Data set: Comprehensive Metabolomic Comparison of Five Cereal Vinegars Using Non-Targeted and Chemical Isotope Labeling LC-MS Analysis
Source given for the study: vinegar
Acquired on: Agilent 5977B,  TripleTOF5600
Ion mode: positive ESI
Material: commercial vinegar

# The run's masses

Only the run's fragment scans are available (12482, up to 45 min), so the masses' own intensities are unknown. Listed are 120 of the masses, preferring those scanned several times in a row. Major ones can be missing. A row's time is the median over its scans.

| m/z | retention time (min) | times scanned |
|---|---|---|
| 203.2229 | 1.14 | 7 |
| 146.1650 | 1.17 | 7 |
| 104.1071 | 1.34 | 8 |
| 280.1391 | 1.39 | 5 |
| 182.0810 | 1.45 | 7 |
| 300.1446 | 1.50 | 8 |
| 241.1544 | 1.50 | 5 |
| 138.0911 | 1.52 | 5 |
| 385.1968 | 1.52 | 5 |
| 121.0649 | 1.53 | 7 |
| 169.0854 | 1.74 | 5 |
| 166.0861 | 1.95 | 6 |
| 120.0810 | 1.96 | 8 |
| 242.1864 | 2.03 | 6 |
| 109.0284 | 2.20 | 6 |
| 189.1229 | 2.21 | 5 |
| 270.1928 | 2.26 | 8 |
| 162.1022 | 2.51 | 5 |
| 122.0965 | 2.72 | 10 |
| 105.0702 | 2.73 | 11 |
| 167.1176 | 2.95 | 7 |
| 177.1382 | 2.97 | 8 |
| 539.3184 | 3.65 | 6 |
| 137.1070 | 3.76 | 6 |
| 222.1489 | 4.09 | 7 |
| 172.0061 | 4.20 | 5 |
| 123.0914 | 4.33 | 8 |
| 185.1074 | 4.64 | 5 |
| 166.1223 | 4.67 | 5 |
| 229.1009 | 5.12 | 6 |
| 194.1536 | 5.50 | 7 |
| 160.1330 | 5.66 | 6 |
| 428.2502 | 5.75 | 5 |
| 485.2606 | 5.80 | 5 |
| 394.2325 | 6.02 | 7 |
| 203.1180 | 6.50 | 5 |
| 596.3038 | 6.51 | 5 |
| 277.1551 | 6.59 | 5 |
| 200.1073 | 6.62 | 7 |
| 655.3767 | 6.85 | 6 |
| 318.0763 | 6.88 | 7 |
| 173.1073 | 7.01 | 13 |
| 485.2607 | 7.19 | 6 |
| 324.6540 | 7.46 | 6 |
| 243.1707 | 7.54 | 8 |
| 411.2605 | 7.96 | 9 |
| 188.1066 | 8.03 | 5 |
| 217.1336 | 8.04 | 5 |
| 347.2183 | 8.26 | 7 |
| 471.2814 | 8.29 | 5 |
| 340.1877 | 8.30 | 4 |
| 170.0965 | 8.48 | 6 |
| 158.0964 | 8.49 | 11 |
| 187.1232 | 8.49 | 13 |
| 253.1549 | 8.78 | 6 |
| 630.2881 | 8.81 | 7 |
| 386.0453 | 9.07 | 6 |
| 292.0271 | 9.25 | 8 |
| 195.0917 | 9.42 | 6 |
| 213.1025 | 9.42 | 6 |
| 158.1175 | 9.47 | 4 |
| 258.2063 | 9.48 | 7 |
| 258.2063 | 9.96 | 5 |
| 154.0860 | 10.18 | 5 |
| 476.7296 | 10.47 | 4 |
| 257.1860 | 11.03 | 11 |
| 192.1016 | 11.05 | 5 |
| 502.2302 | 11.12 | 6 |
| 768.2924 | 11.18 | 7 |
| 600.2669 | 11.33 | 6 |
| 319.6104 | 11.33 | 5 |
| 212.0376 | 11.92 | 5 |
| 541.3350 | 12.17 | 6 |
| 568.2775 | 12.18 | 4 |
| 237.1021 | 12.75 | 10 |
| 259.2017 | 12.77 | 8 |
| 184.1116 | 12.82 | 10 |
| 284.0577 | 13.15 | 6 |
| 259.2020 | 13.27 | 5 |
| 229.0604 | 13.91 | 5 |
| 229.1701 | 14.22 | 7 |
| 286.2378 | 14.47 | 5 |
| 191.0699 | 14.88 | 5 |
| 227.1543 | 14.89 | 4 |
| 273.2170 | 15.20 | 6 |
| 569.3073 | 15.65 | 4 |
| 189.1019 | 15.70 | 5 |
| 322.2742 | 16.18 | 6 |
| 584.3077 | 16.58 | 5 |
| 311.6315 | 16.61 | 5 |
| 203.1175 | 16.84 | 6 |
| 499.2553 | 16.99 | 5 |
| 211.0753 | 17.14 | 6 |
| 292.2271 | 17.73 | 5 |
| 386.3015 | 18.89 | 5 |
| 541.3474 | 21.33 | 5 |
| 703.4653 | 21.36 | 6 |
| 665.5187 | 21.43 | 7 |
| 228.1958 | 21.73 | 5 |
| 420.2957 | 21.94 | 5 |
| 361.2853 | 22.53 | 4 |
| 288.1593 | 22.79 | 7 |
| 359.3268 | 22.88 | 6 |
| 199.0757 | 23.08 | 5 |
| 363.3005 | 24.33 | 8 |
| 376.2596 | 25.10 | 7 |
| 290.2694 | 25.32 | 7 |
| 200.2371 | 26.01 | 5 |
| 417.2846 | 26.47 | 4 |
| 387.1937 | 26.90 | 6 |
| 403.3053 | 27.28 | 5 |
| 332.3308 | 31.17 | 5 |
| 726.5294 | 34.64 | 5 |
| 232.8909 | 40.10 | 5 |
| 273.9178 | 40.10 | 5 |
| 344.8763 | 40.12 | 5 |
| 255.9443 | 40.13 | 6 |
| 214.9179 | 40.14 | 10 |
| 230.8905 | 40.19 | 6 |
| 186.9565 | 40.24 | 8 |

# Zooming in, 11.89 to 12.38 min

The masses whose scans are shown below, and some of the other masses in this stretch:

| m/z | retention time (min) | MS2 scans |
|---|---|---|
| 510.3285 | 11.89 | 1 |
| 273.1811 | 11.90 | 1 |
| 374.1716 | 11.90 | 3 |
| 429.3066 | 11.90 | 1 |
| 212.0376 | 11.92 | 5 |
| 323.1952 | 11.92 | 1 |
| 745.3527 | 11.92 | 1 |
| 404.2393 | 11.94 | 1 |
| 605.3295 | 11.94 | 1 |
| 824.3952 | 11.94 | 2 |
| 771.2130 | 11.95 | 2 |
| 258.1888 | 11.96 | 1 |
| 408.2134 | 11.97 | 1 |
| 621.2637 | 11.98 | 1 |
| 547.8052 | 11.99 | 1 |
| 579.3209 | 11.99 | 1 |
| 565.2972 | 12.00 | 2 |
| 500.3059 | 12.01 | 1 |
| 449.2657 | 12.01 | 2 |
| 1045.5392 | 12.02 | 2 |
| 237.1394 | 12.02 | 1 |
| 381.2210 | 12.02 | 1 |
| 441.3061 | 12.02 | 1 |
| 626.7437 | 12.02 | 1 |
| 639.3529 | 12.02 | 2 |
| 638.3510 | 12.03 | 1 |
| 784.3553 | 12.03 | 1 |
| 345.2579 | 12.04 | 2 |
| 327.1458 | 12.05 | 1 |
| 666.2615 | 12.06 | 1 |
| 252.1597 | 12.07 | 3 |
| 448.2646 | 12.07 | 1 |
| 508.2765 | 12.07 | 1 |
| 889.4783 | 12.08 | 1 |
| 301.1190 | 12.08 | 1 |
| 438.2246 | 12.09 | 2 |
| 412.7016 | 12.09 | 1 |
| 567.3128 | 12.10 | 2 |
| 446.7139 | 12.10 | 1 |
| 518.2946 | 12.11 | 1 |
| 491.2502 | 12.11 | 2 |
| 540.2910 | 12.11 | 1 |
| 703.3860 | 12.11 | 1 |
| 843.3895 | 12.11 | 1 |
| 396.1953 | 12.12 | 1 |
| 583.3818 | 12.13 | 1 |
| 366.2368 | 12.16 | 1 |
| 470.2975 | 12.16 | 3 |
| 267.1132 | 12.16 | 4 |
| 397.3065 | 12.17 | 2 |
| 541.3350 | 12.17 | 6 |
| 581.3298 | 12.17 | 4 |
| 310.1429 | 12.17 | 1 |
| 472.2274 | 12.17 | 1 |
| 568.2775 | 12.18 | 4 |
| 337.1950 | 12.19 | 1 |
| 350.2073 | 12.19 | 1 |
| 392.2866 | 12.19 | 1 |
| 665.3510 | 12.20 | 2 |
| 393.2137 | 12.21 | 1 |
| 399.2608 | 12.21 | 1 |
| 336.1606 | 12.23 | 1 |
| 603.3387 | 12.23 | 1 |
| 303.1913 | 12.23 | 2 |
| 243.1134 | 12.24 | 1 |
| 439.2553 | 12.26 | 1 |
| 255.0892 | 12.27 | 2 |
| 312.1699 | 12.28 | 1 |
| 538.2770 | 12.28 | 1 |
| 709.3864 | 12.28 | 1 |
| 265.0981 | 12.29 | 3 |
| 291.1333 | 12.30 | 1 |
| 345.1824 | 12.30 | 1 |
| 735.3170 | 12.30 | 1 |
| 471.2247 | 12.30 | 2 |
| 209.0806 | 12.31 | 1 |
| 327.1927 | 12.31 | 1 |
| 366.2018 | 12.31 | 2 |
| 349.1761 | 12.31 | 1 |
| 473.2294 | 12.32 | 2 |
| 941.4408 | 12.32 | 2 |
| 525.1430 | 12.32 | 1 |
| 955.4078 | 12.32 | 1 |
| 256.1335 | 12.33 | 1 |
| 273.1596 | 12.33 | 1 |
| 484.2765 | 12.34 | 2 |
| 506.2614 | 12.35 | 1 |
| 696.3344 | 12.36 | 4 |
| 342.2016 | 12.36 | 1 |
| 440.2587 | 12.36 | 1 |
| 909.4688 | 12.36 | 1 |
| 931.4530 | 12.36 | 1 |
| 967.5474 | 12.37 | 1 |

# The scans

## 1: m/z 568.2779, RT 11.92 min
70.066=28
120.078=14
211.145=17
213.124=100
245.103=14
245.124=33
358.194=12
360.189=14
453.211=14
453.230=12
Ion C29H38N5O7+, likely [M+H]+ of C29H37N5O7; structure open. A better scan would help confirm this. Confidence 0.85.
Assigned peaks: 360.189 = C14H26N5O6+ | 358.194 = C23H24N3O+ | 245.124 = C9H17N4O4+ | 213.124 = C10H17N2O3+ | 211.145 = C11H19N2O2+ | 120.078 = C3H10N3O2+ | 70.066 = C4H8N+
Possible structures for C29H37N5O7 [M+H]+ (probability): O=C1CCC(C(=O)N2CCCC2C(=O)NC(Cc2ccccc2)C(=O)N2CCCC2C(=O)N2CCCC2C(=O)O)N1 (in silico), p=14% | not listed, p=86%

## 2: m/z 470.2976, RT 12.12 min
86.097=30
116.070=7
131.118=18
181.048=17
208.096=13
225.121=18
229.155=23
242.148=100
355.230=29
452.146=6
Ion C22H40N5O6+, likely [M+H]+ of C22H39N5O6; structure open. Confidence 0.98.
Assigned peaks: 242.148 = C6H20N5O5+ | 229.155 = C11H21N2O3+ | 181.048 = C7H7N3O3+• | 131.118 = C6H15N2O+ | 116.070 = C5H10NO2+ | 86.097 = C5H12N+
Possible structures for C22H39N5O6 [M+H]+ (probability): CC(C)CC(N)C(=O)NC(CCC(N)=O)C(=O)NC(CC(C)C)C(=O)N1CCCC1C(=O)O (in silico), p=6% | CCC(C)C(NC(=O)C(CCC(N)=O)NC(=O)C(N)CC(C)C)C(=O)N1CCCC1C(=O)O (in silico), p=4% | not listed, p=90%

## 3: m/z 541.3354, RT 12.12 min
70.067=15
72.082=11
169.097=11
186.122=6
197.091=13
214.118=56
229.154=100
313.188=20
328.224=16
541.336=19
Ion C25H45N6O7+, likely [M+H]+ of C25H44N6O7; structure open. Confidence 0.99.
Assigned peaks: 541.336 = C25H45N6O7+ precursor | 328.224 = C16H30N3O4+ | 313.188 = C14H25N4O4+ | 169.097 = C8H13N2O2+

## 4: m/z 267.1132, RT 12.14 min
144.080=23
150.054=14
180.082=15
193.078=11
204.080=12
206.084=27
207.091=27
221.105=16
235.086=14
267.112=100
Ranked ion formulas (unconfirmed): C16H15N2O2+, score 0.90. The first would be C16H14N2O2 as [M+H]+. Under C16H15N2O2+: fragment formulas: 235.086 C15H11N2O+, 207.091 C14H11N2+, 204.080 C15H10N+, 180.082 C13H10N+, 144.080 C10H10N+.

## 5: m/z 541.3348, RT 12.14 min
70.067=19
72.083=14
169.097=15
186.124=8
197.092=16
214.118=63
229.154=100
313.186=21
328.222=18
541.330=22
Ion C25H45N6O7+, likely [M+H]+ of C25H44N6O7; structure open. Confidence 0.99.
Assigned peaks: 541.330 = C25H45N6O7+ precursor | 229.154 = C11H21N2O3+ | 214.118 = C9H16N3O3+ | 197.092 = C9H13N2O3+ | 186.124 = C8H16N3O2+ | 169.097 = C8H13N2O2+

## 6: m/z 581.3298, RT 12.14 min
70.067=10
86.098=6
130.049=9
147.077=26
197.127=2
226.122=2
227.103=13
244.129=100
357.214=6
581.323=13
Ion C27H45N6O8+, likely [M+H]+ of C27H44N6O8; structure open. Confidence 0.98. Likely class: Polypeptides.
Assigned peaks: 357.214 = C16H29N4O5+ | 244.129 = C10H18N3O4+ | 227.103 = C10H15N2O4+ | 147.077 = C5H11N2O3+

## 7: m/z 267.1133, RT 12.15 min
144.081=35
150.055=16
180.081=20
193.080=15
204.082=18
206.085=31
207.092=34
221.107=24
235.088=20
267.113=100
Ion C16H15N2O2+, likely [M+H]+ of C16H14N2O2; structure open. Confidence 0.87.
Assigned peaks: 267.113 = C16H15N2O2+ precursor | 235.088 = C15H11N2O+ (loss of CH4O) | 221.107 = C15H13N2+ (loss of CH2O2) | 207.092 = C14H11N2+ (loss of C2H4O2) | 206.085 = C14H10N2+• | 204.082 = C15H10N+ (loss of CH5NO2) | 180.081 = C13H10N+ (loss of C3H5NO2) | 150.055 = C8H8NO2+ | 144.081 = C10H10N+

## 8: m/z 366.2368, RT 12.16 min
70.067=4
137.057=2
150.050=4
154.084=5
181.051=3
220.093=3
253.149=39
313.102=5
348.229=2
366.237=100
The ion is C17H33N3NaO4+. Another ion of the same compound would help confirm this.

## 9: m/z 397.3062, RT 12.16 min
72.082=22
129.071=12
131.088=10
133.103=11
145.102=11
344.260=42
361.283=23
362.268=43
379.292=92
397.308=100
Tentative composition C22H41N2O4+. A better scan would help confirm this.

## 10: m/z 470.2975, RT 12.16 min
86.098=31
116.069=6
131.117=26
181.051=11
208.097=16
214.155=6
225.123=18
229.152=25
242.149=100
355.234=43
Ion C22H40N5O6+, likely [M+H]+ of C22H39N5O6; structure open. Confidence 0.99.
Assigned peaks: 355.234 = C17H31N4O4+ | 242.149 = C11H20N3O3+ | 214.155 = C10H20N3O2+ | 208.097 = C11H14NO3+
Possible structures for C22H39N5O6 [M+H]+ (probability): CC(C)CC(N)C(=O)NC(CCC(N)=O)C(=O)NC(CC(C)C)C(=O)N1CCCC1C(=O)O (in silico), p=6% | CCC(C)C(NC(=O)C(CCC(N)=O)NC(=O)C(N)CC(C)C)C(=O)N1CCCC1C(=O)O (in silico), p=4% | not listed, p=90%

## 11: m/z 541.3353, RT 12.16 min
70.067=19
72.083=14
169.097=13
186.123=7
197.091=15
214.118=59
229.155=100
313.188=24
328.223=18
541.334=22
Ion C25H45N6O7+, likely [M+H]+ of C25H44N6O7; structure open. Confidence 0.99.
Assigned peaks: 541.334 = C25H45N6O7+ precursor | 328.223 = C16H30N3O4+ | 313.188 = C14H25N4O4+ | 229.155 = C11H21N2O3+ | 214.118 = C9H16N3O3+ | 169.097 = C8H13N2O2+

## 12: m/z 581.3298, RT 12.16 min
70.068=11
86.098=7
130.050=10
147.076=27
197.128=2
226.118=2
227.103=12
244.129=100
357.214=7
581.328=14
Ion C27H45N6O8+, likely [M+H]+ of C27H44N6O8; structure open. Confidence 0.98.
Assigned peaks: 581.328 = C27H45N6O8+ precursor | 357.214 = C16H29N4O5+ | 244.129 = C10H18N3O4+ | 227.103 = C10H15N2O4+ | 147.076 = C5H11N2O3+ | 130.050 = C5H8NO3+

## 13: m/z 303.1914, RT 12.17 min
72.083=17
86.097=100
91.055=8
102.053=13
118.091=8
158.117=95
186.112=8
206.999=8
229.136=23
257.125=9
Ion C14H27N2O5+, likely [M+H]+ of C14H26N2O5; structure open. Confidence 0.95.
Assigned peaks: 186.112 = C9H16NO3+ | 158.117 = C8H16NO2+ | 91.055 = C7H7+ | 86.097 = C5H12N+

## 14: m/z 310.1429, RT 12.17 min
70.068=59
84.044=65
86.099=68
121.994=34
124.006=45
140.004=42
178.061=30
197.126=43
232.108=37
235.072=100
By mass alone: 84.044 C4H6NO+. Often a marker: 84.044 (glutamate or glutamine fragment); isomers are possible.

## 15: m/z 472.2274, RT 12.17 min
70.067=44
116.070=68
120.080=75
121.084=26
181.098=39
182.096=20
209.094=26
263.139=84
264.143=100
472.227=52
By mass alone: 116.070 C5H10NO2+.

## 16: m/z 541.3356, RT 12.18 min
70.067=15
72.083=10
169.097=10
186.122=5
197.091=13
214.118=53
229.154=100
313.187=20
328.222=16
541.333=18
Ion C25H45N6O7+, likely [M+H]+ of C25H44N6O7; structure open. Confidence 0.99.
Assigned peaks: 541.333 = C25H45N6O7+ precursor | 313.187 = C14H25N4O4+ | 229.154 = C11H21N2O3+ | 169.097 = C8H13N2O2+

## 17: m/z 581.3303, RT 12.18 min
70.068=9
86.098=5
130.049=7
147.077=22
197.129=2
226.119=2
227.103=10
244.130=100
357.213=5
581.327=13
Ion C27H45N6O8+, likely [M+H]+ of C27H44N6O8; structure open. Confidence 0.98.
Assigned peaks: 581.327 = C27H45N6O8+ precursor | 357.213 = C16H29N4O5+ | 244.130 = C10H18N3O4+ | 147.077 = C5H11N2O3+ | 130.049 = C5H8NO3+ | 86.098 = C5H12N+

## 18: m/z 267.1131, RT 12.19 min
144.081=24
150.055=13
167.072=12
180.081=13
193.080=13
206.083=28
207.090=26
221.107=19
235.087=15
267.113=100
Ion C16H15N2O2+, likely [M+H]+ of C16H14N2O2; structure open. Confidence 0.87.
Assigned peaks: 267.113 = C16H15N2O2+ precursor | 235.087 = C15H11N2O+ (loss of CH4O) | 221.107 = C15H13N2+ (loss of CH2O2) | 180.081 = C13H10N+ (loss of C3H5NO2) | 150.055 = C8H8NO2+ | 144.081 = C10H10N+

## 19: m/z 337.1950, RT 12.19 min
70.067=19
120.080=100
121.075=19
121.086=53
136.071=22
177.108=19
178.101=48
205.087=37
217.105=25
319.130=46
By mass alone: 121.086 C5H13O3+.

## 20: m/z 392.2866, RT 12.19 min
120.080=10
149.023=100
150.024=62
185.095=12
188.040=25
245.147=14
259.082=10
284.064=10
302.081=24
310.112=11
Not annotated.

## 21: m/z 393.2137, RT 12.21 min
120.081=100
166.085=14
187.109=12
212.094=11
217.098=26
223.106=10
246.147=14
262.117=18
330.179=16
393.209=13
Ion C19H29N4O5+, likely [M+H]+ of C19H28N4O5; structure open. Confidence 0.94. Likely class: Polypeptides.
Assigned peaks: 223.106 = C6H15N4O5+ | 217.098 = C12H13N2O2+ | 212.094 = C10H14NO4+ | 187.109 = C8H15N2O3+ | 166.085 = C7H10N4O+• | 120.081 = C8H10N+
Possible structures for C19H28N4O5 [M+H]+ (probability): Phe-Asn-Ile, CCC(C)C(NC(=O)C(CC(N)=O)NC(=O)C(N)Cc1ccccc1)C(=O)O, p=12% | Phe-Asn-Leu, CC(C)CC(NC(=O)C(CC(N)=O)NC(=O)C(N)Cc1ccccc1)C(=O)O, p=4% | not listed, p=84%

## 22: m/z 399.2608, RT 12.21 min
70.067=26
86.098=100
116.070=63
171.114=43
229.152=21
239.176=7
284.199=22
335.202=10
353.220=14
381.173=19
[M+H]+ of C19H34N4O5; a weak lead is Ile-Gly-Leu-Pro, CCC(C)C(N)C(=O)NCC(=O)NC(CC(C)C)C(=O)N1CCCC1C(=O)O or something close to it. Confidence 0.51.
Assigned peaks: 353.220 = C17H29N4O4+ (loss of C2H6O) | 284.199 = C14H26N3O3+ | 239.176 = C13H23N2O2+ | 171.114 = C8H15N2O2+ | 116.070 = C5H10NO2+ | 86.098 = C5H12N+

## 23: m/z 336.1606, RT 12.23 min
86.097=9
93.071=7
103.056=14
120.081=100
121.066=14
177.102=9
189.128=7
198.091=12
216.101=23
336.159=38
By mass alone: 121.066 C8H9O+, 120.081 C8H10N+, 93.071 C7H9+, 86.097 C5H12N+. Often a marker: 120.081 (phenylalanine immonium); isomers are possible.

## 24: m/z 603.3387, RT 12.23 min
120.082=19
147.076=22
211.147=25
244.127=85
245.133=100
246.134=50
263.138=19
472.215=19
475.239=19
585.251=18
By mass alone: 147.076 C5H11N2O3+, 120.082 C8H10N+. Often a marker: 120.082 (phenylalanine immonium); isomers are possible.

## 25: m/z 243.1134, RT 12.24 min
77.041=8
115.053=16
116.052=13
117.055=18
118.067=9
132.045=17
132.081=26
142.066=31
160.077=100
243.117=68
Ranked ion formulas (unconfirmed): C14H15N2O2+, score 0.57. Under C14H15N2O2+: assigned ions: 160.077 C10H10NO+, 142.066 C10H8N+, 132.081 C9H10N+, 132.045 C8H6NO+.

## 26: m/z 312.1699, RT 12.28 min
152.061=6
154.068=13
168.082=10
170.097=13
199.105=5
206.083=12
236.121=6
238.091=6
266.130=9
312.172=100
Tentative composition C18H22N3O2+.

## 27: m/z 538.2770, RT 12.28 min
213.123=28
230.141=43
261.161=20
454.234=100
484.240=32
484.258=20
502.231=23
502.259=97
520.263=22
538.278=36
Losses from the precursor: 2 H2O to 502.259. Ranked ion formulas (unconfirmed): C26H40N3O9+, score 0.09.

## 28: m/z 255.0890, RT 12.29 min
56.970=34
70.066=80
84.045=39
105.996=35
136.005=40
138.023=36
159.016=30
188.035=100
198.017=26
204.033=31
By mass alone: 84.045 C4H6NO+, 70.066 C4H8N+. Often a marker: 84.045 (glutamate or glutamine fragment), 70.066 (proline immonium); isomers are possible.

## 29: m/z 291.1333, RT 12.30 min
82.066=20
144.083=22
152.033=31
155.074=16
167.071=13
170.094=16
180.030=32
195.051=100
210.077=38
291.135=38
By mass alone: 82.066 C5H8N+.

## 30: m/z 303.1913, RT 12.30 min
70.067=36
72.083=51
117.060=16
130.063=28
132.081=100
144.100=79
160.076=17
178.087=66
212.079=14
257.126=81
The ion is C14H27N2O5+. A better scan would help confirm this. Much of the strong signal is not assigned to this ion.

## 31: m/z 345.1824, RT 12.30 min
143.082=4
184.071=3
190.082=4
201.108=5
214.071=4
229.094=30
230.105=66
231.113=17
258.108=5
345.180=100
Ion C19H25N2O4+, likely [M+H]+ of C19H24N2O4; structure open. A better scan would help confirm this. Confidence 0.70.
Assigned peaks: 345.180 = C19H25N2O4+ precursor | 231.113 = C13H15N2O2+ | 230.105 = C13H14N2O2+• | 143.082 = C6H11N2O2+

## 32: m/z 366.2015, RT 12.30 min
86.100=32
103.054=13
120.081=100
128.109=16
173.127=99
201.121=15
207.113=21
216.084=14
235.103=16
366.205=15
The ion is C18H28N3O5+. A better scan would help confirm this.

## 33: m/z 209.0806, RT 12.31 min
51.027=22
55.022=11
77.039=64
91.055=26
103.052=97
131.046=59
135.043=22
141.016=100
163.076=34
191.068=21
Tentative composition C11H13O4+. The call may need more than this one scan. Much of the strong signal is not assigned to this ion.

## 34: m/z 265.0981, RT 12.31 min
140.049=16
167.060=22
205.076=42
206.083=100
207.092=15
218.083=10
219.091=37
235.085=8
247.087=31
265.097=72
Likely Perlolyrine, OCc1ccc(-c2nccc3c2[nH]c2ccccc23)o1 (C16H12N2O2, [M+H]+). Confidence 0.70.
Assigned peaks: 265.097 = C16H13N2O2+ precursor | 247.087 = C16H11N2O+ (loss of H2O) | 218.083 = C15H10N2+• | 207.092 = C14H11N2+ (loss of C2H2O2) | 206.083 = C14H10N2+• | 205.076 = C14H9N2+ (loss of C2H4O2) | 167.060 = C11H7N2+ (*c1nccc2c1[nH]c1ccccc12) | 140.049 = C10H6N+
Possible structures for C16H12N2O2 [M+H]+ (probability): Perlolyrine, OCc1ccc(-c2nccc3c2[nH]c2ccccc23)o1, p=70% | not listed, p=30%

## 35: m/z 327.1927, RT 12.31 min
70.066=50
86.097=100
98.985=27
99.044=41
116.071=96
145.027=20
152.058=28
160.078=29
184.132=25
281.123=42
Ion C16H27N2O5+, likely [M+H]+ of C16H26N2O5; structure open. Confidence 0.85. Likely class: Carboxylic acids and derivatives. A better scan would help confirm this.
Assigned peaks: 152.058 = C7H8N2O2+• | 116.071 = C5H10NO2+ | 99.044 = C5H7O2+ | 86.097 = C5H12N+ | 70.066 = C4H8N+

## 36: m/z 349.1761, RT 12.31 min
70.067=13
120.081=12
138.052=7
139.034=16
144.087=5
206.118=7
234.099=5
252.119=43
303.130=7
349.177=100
Comes out with scan 35, and the two masses fit one molecule, C16H26N2O5, as [M+H]+ there and [M+Na]+ here. From this scan alone: The ion is C18H25N2O5+. Another ion of the same compound would help confirm this.

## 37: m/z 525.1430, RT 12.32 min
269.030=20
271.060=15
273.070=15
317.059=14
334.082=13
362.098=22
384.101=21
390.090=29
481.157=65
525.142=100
Losses from the precursor: CO2 to 481.157.

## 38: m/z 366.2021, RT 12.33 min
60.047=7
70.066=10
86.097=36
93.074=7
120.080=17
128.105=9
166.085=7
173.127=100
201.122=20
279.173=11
The ion is C18H28N3O5+.

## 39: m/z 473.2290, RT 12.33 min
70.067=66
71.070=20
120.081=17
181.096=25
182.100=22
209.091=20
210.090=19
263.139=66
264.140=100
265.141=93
Tentative composition C24H31N4O6+. The selected precursor is its M+2 isotope peak. Confidence 0.54.

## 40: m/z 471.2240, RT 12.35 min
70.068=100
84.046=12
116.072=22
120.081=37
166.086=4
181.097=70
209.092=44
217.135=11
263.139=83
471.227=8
Ion C24H31N4O6+, likely [M+H]+ of C24H30N4O6; structure open. Confidence 0.94. Likely class: Polypeptides.
Assigned peaks: 471.227 = C24H31N4O6+ precursor | 263.139 = C14H19N2O3+ | 217.135 = C13H17N2O+ | 209.092 = C10H13N2O3+ | 181.097 = C9H13N2O2+ | 120.081 = C8H10N+ | 116.072 = C5H10NO2+
Possible structures (probability): O=C1CCC(C(=O)N2CCCC2C(=O)NC(Cc2ccccc2)C(=O)N2CCCC2C(=O)O)N1 as [M+H]+ (in silico), p=7% | O=C1CCC(C(=O)N2CCCC2C(=O)N2CCCC2C(=O)NC(Cc2ccccc2)C(=O)O)N1 as [M+H]+ (in silico), p=5% | NC(CCC(=O)O)C(=O)N1CCCC1C(=O)NC(Cc1ccccc1)C(=O)N1CCCC1C(=O)O as [M+H-H2O]+ (in silico), p=3% | not listed, p=85%

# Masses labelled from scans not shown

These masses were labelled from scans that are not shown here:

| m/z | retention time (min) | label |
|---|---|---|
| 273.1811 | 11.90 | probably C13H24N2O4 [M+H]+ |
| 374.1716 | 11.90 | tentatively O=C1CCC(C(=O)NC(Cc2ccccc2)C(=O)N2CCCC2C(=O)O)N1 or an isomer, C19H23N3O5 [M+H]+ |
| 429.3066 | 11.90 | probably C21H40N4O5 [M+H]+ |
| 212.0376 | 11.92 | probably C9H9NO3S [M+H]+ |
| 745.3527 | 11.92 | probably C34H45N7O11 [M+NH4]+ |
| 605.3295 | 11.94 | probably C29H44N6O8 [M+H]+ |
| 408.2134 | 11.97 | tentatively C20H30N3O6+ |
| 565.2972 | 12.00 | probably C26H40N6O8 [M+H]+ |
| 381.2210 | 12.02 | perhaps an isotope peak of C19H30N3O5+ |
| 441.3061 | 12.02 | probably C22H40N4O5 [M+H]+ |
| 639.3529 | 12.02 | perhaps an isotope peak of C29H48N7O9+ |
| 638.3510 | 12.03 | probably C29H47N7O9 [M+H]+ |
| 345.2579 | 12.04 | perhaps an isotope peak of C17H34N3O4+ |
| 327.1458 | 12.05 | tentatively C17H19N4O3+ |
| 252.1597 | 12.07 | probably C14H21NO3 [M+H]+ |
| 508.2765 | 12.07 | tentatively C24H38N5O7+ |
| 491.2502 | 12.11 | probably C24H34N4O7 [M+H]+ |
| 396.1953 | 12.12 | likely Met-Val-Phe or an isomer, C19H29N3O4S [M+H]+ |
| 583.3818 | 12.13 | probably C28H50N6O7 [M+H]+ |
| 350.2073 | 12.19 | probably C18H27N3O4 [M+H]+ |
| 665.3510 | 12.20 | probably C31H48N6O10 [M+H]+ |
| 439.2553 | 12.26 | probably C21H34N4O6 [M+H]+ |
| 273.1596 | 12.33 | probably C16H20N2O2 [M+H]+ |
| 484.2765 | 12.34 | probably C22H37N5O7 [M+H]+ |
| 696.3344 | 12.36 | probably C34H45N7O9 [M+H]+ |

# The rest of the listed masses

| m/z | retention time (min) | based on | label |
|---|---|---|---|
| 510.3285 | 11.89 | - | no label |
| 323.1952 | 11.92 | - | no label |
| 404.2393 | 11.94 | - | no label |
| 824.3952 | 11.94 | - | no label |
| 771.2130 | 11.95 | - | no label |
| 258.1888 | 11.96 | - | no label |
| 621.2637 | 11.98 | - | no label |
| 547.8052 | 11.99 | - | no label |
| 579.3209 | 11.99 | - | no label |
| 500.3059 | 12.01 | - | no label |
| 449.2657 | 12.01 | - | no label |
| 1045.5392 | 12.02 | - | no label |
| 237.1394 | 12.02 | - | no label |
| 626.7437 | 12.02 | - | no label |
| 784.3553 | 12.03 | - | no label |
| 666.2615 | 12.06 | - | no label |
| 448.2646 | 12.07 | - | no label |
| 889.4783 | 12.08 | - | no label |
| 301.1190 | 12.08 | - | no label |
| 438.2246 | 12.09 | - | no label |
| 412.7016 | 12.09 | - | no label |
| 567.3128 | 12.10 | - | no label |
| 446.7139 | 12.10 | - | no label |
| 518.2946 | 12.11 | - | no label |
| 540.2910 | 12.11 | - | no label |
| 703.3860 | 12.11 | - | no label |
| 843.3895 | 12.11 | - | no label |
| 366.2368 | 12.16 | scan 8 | probably C17H33N3NaO4+ |
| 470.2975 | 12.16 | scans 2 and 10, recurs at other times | probably C22H39N5O6 [M+H]+ (perhaps background, or a peak's tail) |
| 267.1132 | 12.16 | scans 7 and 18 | probably C16H14N2O2 [M+H]+ |
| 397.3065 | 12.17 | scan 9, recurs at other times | tentatively C22H41N2O4+ (perhaps background, or a peak's tail) |
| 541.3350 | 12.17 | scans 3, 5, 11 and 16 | probably C25H44N6O7 [M+H]+ |
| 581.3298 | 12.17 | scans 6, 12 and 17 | probably C27H44N6O8 [M+H]+ |
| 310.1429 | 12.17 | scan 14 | no label |
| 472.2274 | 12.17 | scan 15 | no label |
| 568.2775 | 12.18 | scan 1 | probably C29H37N5O7 [M+H]+ |
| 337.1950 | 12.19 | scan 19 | no label |
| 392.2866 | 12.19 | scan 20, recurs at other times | no label (perhaps background, or a peak's tail) |
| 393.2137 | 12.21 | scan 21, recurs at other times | probably C19H28N4O5 [M+H]+ (perhaps background, or a peak's tail) |
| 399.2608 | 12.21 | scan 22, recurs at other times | tentatively Ile-Gly-Leu-Pro or an isomer, C19H34N4O5 [M+H]+ (perhaps background, or a peak's tail) |
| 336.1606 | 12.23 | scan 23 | no label |
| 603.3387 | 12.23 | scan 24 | no label |
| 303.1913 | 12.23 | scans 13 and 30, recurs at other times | probably C14H26N2O5 [M+H]+ (perhaps background, or a peak's tail) |
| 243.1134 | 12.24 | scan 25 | no label |
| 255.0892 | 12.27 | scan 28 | no label |
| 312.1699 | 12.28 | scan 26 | tentatively C18H22N3O2+ |
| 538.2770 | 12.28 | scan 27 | no label |
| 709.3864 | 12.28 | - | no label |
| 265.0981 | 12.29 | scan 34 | likely Perlolyrine, C16H12N2O2 [M+H]+ |
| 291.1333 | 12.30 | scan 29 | no label |
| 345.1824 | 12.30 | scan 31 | probably C19H24N2O4 [M+H]+ |
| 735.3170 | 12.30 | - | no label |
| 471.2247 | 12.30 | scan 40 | probably C24H30N4O6 [M+H]+ |
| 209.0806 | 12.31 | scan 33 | tentatively C11H13O4+ (the spectrum may be mixed) |
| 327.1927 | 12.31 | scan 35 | probably C16H26N2O5 [M+H]+ |
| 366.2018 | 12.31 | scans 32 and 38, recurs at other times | probably C18H28N3O5+ (perhaps background, or a peak's tail) |
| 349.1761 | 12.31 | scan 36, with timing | probably C18H25N2O5+, though it may just be [M+Na]+ of the molecule that gives 327.1927 (C16H26N2O5) |
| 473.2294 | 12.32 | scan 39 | perhaps an isotope peak of C24H31N4O6+ |
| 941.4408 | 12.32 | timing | probably [2M+H]+ of the molecule that gives 471.2247 (C24H30N4O6) |
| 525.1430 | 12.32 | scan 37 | no label |
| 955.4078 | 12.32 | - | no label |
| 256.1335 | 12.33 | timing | probably [M+H-NH3]+ of the molecule that gives 273.1596 (C16H20N2O2) |
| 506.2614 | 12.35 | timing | probably [M+Na]+ of the molecule that gives 484.2765 (C22H37N5O7) |
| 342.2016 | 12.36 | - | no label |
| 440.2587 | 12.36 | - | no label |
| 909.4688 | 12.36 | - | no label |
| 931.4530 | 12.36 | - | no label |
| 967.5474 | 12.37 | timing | probably [2M+H]+ of the molecule that gives 484.2765 (C22H37N5O7) |

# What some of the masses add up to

- At 12.30 min, 2 masses probably come from one molecule, C24H30N4O6: 471.2247 [M+H]+ and 941.4408 [2M+H]+.
- At 12.33 min, 2 masses probably come from one molecule, C16H20N2O2: 273.1596 [M+H]+ and 256.1335 [M+H-NH3]+.
- At 12.34 min, 3 masses probably come from one molecule, C22H37N5O7: 484.2765 [M+H]+, 506.2614 [M+Na]+ and 967.5474 [2M+H]+.